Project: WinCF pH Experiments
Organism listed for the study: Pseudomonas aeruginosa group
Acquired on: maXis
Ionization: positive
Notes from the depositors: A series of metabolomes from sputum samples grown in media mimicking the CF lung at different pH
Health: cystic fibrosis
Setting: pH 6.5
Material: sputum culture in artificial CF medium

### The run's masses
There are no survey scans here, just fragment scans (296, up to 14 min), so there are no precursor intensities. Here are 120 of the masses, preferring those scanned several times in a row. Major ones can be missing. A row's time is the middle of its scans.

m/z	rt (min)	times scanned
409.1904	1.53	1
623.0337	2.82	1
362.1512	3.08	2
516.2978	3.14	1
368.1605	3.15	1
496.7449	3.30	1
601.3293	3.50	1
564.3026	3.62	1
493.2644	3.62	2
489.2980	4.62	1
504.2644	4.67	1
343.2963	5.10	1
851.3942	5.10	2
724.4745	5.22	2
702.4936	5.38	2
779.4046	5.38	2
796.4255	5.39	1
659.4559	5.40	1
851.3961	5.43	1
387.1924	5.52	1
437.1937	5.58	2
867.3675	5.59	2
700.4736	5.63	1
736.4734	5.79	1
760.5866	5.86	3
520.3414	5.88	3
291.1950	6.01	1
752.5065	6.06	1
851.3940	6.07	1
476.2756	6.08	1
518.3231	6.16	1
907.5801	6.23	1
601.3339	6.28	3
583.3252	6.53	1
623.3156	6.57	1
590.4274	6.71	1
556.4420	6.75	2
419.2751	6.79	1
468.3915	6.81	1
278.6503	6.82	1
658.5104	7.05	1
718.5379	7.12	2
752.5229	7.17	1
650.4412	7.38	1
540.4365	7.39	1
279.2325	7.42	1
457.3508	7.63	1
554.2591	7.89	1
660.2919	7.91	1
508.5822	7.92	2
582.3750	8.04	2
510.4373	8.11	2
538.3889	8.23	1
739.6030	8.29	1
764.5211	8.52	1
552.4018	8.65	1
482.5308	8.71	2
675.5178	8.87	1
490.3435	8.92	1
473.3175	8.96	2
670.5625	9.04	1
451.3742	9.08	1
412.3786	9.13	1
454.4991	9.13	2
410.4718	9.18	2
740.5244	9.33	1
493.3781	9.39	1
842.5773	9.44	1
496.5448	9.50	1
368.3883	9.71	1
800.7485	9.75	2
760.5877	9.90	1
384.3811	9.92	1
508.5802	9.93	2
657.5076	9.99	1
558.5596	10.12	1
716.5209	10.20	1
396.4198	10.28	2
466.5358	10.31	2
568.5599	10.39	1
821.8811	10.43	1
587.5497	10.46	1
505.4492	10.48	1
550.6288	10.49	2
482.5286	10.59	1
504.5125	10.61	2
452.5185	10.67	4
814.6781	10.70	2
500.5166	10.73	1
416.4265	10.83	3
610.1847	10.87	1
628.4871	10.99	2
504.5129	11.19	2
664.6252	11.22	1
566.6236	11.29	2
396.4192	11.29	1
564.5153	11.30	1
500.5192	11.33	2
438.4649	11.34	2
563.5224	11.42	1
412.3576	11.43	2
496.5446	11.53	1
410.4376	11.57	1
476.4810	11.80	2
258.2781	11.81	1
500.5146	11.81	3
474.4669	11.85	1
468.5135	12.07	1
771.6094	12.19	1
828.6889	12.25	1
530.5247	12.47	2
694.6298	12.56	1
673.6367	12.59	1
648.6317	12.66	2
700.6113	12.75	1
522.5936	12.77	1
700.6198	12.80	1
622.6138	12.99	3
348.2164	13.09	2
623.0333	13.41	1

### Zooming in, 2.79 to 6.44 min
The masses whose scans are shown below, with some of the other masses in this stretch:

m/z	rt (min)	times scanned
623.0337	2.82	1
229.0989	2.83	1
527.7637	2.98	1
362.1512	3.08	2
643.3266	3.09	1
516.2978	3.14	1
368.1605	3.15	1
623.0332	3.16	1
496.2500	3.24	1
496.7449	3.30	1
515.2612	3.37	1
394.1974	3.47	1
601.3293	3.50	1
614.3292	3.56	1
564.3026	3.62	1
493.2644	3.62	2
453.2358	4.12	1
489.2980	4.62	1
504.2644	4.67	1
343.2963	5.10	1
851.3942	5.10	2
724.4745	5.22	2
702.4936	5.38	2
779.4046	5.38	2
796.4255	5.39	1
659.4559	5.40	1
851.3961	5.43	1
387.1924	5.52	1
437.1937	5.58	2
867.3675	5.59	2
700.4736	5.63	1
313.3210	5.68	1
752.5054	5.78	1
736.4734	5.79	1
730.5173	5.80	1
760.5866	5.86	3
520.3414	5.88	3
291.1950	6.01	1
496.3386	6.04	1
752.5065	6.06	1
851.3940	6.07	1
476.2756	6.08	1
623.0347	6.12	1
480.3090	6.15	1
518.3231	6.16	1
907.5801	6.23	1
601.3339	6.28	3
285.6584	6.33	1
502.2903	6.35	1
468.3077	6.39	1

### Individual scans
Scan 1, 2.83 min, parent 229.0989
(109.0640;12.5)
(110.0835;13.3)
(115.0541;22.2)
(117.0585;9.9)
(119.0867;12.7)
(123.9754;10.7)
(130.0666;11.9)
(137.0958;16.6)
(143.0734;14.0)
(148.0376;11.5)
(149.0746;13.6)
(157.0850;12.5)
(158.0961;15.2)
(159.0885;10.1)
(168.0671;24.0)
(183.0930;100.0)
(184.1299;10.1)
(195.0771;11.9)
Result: Composition C13H13N2O2+; not identified further. A better scan would help confirm this.

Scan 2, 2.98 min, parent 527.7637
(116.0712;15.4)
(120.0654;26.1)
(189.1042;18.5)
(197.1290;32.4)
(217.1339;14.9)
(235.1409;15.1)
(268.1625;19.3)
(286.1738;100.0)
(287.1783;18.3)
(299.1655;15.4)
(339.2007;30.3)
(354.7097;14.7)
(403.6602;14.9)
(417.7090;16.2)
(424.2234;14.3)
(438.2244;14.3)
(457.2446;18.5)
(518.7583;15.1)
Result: By mass alone: 120.0654 C4H10NO3+, 116.0712 C5H10NO2+.

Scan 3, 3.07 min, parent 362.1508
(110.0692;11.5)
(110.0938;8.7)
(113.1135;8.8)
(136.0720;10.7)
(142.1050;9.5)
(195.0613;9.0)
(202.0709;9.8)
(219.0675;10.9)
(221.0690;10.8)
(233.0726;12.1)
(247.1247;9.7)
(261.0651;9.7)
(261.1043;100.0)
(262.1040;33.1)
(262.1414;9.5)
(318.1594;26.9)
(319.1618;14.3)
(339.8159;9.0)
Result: Tentatively Levofloxacin, CC1COc2c(N3CCN(C)CC3)c(F)cc3c(=O)c(C(=O)O)cn1c23 (C18H20FN3O4, [M+H]+). Estimated probability 0.61. Likely class: Quinolines and derivatives.
Annotated peaks:
  136.0720: C3H10N3O3+
  195.0613: C14H8F+
  221.0690: C11H11NO4+•
  233.0726: C12H10FN2O2+
  247.1247: C14H16FN2O+
  261.0651: C13H10FN2O3+
  261.1043: C14H14FN2O2+
  318.1594: C17H21FN3O2+ (loss of CO2)
Chance of each structure for C18H20FN3O4 [M+H]+:
  Levofloxacin, CC1COc2c(N3CCN(C)CC3)c(F)cc3c(=O)c(C(=O)O)cn1c23, p=0.61
  COc1c(N2CCNCC2)c(F)cc2c(=O)c(C(=O)O)cn(C3CC3)c12, p=0.09
  CC1COc2c(F)c(N3CCN(C)CC3)cc3c(=O)c(C(=O)O)cn1c23, p=0.04
  CC1CNCCN1c1c(F)cc2c(=O)c(C(=O)O)cn(C3CC3)c2c1O (in silico), p=0.03
  none of these, p=0.23

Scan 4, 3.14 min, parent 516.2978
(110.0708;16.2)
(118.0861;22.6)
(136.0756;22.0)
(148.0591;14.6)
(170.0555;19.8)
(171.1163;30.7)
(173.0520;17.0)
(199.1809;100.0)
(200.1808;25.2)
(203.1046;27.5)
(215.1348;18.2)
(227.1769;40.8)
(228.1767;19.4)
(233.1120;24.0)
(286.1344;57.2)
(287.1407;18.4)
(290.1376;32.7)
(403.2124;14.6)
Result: By mass alone: 171.1163 C13H15+, 118.0861 C5H12NO2+, 110.0708 C5H8N3+.

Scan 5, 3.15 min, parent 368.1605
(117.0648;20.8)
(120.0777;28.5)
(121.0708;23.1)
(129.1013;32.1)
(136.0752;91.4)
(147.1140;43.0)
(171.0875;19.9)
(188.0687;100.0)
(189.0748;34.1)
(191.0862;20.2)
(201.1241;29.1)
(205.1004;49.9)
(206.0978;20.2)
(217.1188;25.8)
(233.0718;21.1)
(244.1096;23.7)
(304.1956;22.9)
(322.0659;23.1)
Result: Ion C20H22N3O4+, likely [M+H]+ of C20H21N3O4; structure open.

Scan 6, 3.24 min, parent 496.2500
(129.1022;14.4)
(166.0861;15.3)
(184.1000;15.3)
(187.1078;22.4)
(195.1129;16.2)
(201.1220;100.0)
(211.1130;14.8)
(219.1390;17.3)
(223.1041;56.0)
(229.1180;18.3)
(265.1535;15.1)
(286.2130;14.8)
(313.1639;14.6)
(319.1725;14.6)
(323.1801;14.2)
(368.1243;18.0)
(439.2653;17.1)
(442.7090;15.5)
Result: Candidate ion formulas, none certain: C20H38N3O11+, score 0.09.

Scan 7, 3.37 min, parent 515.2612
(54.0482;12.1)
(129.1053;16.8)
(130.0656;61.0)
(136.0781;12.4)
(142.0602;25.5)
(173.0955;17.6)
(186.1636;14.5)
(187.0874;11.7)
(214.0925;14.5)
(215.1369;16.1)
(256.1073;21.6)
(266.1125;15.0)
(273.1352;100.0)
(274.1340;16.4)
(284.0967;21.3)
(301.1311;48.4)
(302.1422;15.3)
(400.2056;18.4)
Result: Best ion formula, uncertain: C25H35N6O6+. Estimated probability 0.59.
Annotated peaks:
  130.0656: C9H8N+
  142.0602: C5H8N3O2+
  173.0955: C12H13O+
  187.0874: C11H11N2O+
  214.0925: C7H12N5O3+
  256.1073: C14H14N3O2+
  266.1125: C12H16N3O4+
  273.1352: C14H17N4O2+
  274.1340: C18H16N3+
  302.1422: C20H18N2O+•
  400.2056: C16H28N6O6+•

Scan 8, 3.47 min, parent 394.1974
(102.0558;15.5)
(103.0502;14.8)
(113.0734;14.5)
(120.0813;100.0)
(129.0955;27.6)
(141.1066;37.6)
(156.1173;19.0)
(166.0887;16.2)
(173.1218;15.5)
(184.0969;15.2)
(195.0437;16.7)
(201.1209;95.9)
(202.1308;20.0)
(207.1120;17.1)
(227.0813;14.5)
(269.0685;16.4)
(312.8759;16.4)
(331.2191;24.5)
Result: Ion C19H28N3O6+, likely [M+H]+ of C19H27N3O6; structure open.

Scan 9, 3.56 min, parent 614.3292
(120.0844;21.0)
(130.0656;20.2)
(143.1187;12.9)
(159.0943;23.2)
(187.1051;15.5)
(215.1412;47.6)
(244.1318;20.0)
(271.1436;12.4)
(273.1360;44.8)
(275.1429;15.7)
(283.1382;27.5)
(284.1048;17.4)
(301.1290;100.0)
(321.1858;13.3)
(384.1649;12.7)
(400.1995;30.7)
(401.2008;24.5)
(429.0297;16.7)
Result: By mass alone: 143.1187 C7H15N2O+, 130.0656 C9H8N+.

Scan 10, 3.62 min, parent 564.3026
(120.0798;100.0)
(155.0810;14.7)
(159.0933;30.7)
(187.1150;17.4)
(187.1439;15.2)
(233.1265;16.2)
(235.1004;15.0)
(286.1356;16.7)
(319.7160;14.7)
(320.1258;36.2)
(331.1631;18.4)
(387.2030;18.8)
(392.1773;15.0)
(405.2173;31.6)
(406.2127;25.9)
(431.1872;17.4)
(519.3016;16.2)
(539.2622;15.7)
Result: Best ion formula, uncertain: C27H42N5O8+. A better scan would help confirm this. Estimated probability 0.81.
Annotated peaks:
  120.0798: C8H10N+
  155.0810: C7H11N2O2+
  187.1439: C9H19N2O2+
  235.1004: C16H13NO+•
  286.1356: C7H20N5O7+
  392.1773: C14H26N5O8+
  405.2173: C25H29N2O3+
  406.2127: C24H28N3O3+
  519.3016: C26H41N5O6+•

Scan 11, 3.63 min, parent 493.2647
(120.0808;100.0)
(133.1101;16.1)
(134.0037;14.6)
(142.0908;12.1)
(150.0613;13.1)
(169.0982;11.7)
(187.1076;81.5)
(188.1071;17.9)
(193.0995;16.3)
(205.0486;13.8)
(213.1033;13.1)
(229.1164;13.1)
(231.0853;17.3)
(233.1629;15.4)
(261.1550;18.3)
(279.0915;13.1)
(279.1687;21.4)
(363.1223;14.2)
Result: Best ion formula, uncertain: C24H37N4O7+. Estimated probability 0.58.
Annotated peaks:
  120.0808: C8H10N+
  187.1076: C8H15N2O3+
  188.1071: C12H14NO+
  205.0486: C11H9O4+
  213.1033: C13H13N2O+
  231.0853: C10H15O6+
  261.1550: C10H21N4O4+
  279.0915: C8H15N4O7+
  279.1687: C15H23N2O3+

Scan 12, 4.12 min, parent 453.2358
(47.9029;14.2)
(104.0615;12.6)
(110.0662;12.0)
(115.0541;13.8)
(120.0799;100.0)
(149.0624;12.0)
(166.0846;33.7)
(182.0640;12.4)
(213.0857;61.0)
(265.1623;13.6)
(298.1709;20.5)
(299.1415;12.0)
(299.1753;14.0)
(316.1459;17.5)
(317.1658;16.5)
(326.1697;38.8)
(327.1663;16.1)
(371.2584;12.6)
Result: By mass alone: 120.0799 C8H10N+, 115.0541 C9H7+.

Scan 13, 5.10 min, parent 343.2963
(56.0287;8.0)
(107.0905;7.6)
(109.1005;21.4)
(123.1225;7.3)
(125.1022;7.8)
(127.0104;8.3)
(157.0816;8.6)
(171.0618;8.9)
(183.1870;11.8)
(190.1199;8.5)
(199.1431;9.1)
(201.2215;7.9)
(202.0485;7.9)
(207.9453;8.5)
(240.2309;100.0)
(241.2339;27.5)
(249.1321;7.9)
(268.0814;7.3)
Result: Composition C19H39N2O3+; not identified further. Estimated probability 0.96. Likely class: Carboxylic acids and derivatives.
Annotated peaks:
  109.1005: C8H13+
  199.1431: C10H19N2O2+
  201.2215: C13H29O+
  240.2309: C15H30NO+

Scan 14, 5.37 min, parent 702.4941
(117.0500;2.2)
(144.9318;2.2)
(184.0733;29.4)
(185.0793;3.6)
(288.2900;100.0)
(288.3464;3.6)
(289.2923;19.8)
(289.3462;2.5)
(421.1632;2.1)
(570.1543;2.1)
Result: Best ion formula, uncertain: C41H68NO8+. A better scan would help confirm this. Estimated probability 0.80.
Annotated peaks:
  288.2900: C17H38NO2+

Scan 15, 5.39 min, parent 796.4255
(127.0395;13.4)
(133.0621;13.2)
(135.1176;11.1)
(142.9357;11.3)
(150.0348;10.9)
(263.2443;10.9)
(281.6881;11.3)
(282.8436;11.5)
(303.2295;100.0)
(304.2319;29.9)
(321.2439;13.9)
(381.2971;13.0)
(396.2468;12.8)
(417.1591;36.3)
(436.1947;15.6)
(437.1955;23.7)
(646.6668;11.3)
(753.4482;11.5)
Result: Best ion formula, uncertain: C45H58N5O8+. A better scan would help confirm this. Estimated probability 0.79.
Annotated peaks:
  127.0395: C6H7O3+
  135.1176: C10H15+
  263.2443: C12H31N4O2+
  321.2439: C20H33O3+
  417.1591: C28H21N2O2+

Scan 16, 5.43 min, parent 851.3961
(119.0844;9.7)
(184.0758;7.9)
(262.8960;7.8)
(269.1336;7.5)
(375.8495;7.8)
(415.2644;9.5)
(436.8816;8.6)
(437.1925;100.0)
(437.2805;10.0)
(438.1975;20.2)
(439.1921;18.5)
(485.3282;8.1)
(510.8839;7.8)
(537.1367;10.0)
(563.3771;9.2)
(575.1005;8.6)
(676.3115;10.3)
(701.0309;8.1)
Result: Best ion formula, uncertain: C48H60NaO12+. A better scan would help confirm this. Estimated probability 0.75.
Annotated peaks:
  119.0844: C9H11+
  269.1336: C21H17+

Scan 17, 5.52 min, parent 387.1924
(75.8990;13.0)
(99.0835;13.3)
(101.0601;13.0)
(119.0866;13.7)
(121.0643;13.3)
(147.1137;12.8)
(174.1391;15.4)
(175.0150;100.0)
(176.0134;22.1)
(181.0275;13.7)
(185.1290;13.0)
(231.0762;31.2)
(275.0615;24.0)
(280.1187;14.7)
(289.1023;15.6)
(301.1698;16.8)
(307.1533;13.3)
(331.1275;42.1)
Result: Best ion formula, uncertain: C21H27N2O5+. A better scan would help confirm this.

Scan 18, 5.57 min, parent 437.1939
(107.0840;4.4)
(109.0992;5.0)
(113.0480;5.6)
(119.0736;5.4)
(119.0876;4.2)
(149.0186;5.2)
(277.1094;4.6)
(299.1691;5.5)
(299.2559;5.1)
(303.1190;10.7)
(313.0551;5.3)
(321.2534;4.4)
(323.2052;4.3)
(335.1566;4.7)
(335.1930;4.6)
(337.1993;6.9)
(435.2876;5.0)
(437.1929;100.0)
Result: Best ion formula, uncertain: C24H30NaO6+. A better scan would help confirm this.

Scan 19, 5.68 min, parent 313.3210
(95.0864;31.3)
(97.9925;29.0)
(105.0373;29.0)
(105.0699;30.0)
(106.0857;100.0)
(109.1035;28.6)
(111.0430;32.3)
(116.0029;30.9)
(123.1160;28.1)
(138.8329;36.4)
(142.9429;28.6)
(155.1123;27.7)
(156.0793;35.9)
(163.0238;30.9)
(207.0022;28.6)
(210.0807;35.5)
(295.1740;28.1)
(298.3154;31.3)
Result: By mass alone: 106.0857 C4H12NO2+, 105.0699 C8H9+, 95.0864 C7H11+.

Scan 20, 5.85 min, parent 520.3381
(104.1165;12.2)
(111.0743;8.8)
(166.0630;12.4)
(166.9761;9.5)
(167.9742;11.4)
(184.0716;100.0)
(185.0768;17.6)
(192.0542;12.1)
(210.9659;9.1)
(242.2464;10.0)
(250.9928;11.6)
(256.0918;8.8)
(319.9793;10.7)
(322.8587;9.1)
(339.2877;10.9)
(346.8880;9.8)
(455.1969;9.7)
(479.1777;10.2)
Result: Tentatively the lipid LPC 18:2 (C26H50NO7P, [M+H]+). Estimated probability 0.57.
Annotated peaks:
  166.0630: C5H13NO3P+
  242.2464: C15H32NO+
  339.2877: C21H39O3+

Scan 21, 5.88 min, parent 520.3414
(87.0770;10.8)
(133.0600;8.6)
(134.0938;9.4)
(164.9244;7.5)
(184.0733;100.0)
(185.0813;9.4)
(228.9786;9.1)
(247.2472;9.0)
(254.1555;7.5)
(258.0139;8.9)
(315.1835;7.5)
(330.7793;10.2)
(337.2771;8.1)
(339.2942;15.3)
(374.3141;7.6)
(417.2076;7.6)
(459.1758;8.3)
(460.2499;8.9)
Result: Tentatively the lipid LPC 18:2 (C26H50NO7P, [M+H]+). A better scan would help confirm this. Estimated probability 0.56.
Annotated peaks:
  184.0733: C5H15NO4P+
  185.0813: C9H13O4+

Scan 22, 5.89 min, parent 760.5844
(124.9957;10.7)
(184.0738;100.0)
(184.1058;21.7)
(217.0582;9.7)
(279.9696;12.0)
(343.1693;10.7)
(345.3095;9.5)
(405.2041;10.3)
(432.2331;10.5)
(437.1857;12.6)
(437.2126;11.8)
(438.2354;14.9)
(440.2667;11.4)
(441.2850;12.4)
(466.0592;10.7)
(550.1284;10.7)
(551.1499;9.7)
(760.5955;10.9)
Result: Level 3: PC 34:1 | C42H82NO8P | [M+H]+.
Annotated peaks:
  184.0738: C5H15NO4P+

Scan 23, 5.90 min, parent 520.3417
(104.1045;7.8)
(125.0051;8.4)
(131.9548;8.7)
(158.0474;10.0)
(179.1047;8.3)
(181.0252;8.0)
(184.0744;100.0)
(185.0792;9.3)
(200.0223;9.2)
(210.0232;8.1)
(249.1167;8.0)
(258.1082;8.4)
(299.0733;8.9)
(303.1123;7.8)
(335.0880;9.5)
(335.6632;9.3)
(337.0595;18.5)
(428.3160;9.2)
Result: Tentatively the lipid LPC 18:2 (C26H50NO7P, [M+H]+). Estimated probability 0.60.
Annotated peaks:
  181.0252: C5H10O5P+
  258.1082: C8H21NO6P+

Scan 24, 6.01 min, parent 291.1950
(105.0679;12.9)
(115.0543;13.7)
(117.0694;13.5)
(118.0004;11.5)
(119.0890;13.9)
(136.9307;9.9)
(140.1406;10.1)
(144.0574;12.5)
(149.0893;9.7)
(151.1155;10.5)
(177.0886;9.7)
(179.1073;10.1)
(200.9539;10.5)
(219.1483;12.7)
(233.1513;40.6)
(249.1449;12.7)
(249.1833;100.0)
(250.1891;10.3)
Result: Ion C18H27O3+, likely [M+H]+ of C18H26O3; structure open. Estimated probability 0.85.
Annotated peaks:
  115.0543: C9H7+
  117.0694: C9H9+
  144.0574: C10H8O+•
  179.1073: C11H15O2+
  249.1833: C16H25O2+ (loss of C2H2O)
Chance of each structure for C18H26O3 [M+H]+:
  Inocoterone acetate, CCC1=C2CCC3(C)C(OC(C)=O)CCC3C2CCC1=O, p=0.31
  none of these, p=0.69

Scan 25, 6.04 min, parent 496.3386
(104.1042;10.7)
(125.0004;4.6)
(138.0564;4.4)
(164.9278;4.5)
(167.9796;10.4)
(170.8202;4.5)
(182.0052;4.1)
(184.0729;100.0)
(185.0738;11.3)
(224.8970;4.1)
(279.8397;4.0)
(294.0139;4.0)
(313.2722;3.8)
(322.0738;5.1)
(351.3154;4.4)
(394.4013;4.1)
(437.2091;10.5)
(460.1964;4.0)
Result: Composition C24H51NO7P+; not identified further. Estimated probability 0.99. Likely class: Glycerophospholipids.
Annotated peaks:
  125.0004: C2H6O4P+
  184.0729: C5H15NO4P+

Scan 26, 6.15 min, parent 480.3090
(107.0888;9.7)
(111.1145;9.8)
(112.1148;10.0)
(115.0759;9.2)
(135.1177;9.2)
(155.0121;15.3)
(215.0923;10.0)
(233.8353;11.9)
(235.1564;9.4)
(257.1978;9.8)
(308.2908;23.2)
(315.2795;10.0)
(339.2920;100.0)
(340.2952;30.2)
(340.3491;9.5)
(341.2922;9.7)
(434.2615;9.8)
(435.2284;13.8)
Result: Level 3: LPE 18:1 | C23H46NO7P | [M+H]+.
Annotated peaks:
  115.0759: C6H11O2+
  135.1177: C10H15+

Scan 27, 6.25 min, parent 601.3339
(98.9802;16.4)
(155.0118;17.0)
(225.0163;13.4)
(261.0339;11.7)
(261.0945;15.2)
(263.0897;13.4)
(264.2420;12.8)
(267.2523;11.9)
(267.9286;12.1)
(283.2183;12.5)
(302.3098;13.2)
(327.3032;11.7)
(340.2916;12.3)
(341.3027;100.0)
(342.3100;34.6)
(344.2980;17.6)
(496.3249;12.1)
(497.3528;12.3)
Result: Tentatively the lipid LPI 18:0 (C27H53O12P, [M+H]+).

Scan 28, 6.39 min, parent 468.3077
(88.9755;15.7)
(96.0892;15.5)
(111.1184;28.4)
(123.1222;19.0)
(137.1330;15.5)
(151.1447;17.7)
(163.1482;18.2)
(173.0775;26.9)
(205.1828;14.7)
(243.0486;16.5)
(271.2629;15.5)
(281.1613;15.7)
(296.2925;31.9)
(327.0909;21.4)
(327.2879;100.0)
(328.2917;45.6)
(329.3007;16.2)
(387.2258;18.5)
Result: LPE 17:0, C22H46NO7P, [M+H]+; lysophosphatidylethanolamine by its class-specific fragments.
Annotated peaks:
  137.1330: C10H17+
  163.1482: C12H19+
  205.1828: C14H23N+•
  271.2629: C17H35O2+
  296.2925: C19H38NO+
  327.2879: C20H39O3+

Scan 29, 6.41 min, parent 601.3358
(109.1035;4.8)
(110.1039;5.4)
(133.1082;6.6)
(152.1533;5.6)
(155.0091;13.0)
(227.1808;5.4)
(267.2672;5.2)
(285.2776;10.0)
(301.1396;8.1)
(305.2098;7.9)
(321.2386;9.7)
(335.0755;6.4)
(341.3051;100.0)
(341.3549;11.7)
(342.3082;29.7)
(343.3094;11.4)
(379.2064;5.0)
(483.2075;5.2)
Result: Probably LPI 18:0, C27H53O12P, as [M+H]+. Estimated probability 0.74.
Annotated peaks:
  155.0091: C3H8O5P+
  267.2672: C18H35O+
  285.2776: C18H37O2+
  301.1396: C11H26O7P+
  305.2098: C19H29O3+
  335.0755: C9H20O11P+
  341.3051: C21H41O3+

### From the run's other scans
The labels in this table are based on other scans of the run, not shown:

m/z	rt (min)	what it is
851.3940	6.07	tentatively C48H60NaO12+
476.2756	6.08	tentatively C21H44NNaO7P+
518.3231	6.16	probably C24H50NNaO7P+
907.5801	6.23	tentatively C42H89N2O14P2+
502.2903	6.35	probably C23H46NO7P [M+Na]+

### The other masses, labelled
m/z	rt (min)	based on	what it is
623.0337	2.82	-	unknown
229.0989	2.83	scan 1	probably C13H13N2O2+
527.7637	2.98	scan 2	unknown
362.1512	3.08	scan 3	tentatively Levofloxacin, C18H20FN3O4 [M+H]+
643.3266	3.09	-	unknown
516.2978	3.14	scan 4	unknown
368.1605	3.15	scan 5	probably C20H21N3O4 [M+H]+
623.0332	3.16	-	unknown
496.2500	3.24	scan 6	unknown
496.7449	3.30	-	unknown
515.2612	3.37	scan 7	tentatively C25H35N6O6+
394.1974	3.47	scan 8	probably C19H27N3O6 [M+H]+
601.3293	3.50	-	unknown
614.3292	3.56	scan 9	unknown
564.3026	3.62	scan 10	tentatively C27H42N5O8+
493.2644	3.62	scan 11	tentatively C24H37N4O7+
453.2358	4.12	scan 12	unknown
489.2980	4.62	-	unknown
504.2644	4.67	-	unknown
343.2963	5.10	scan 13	C19H39N2O3+
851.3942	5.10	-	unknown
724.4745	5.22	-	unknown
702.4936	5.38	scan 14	tentatively C41H68NO8+
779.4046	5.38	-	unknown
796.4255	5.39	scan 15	tentatively C45H58N5O8+
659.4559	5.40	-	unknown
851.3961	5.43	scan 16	tentatively C48H60NaO12+
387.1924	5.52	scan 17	tentatively C21H27N2O5+
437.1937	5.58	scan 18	tentatively C24H30NaO6+
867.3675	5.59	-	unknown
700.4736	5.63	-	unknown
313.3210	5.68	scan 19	unknown
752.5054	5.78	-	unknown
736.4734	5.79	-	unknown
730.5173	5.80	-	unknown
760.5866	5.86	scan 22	PC 34:1, C42H82NO8P [M+H]+
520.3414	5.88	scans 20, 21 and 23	tentatively LPC 18:2, C26H50NO7P [M+H]+
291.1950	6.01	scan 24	probably C18H26O3 [M+H]+
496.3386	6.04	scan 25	C24H51NO7P+
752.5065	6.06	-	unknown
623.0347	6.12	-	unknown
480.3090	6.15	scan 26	LPE 18:1, C23H46NO7P [M+H]+
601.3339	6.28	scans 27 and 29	likely LPI 18:0, C27H53O12P [M+H]+
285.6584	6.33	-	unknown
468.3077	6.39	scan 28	LPE 17:0, C22H46NO7P [M+H]+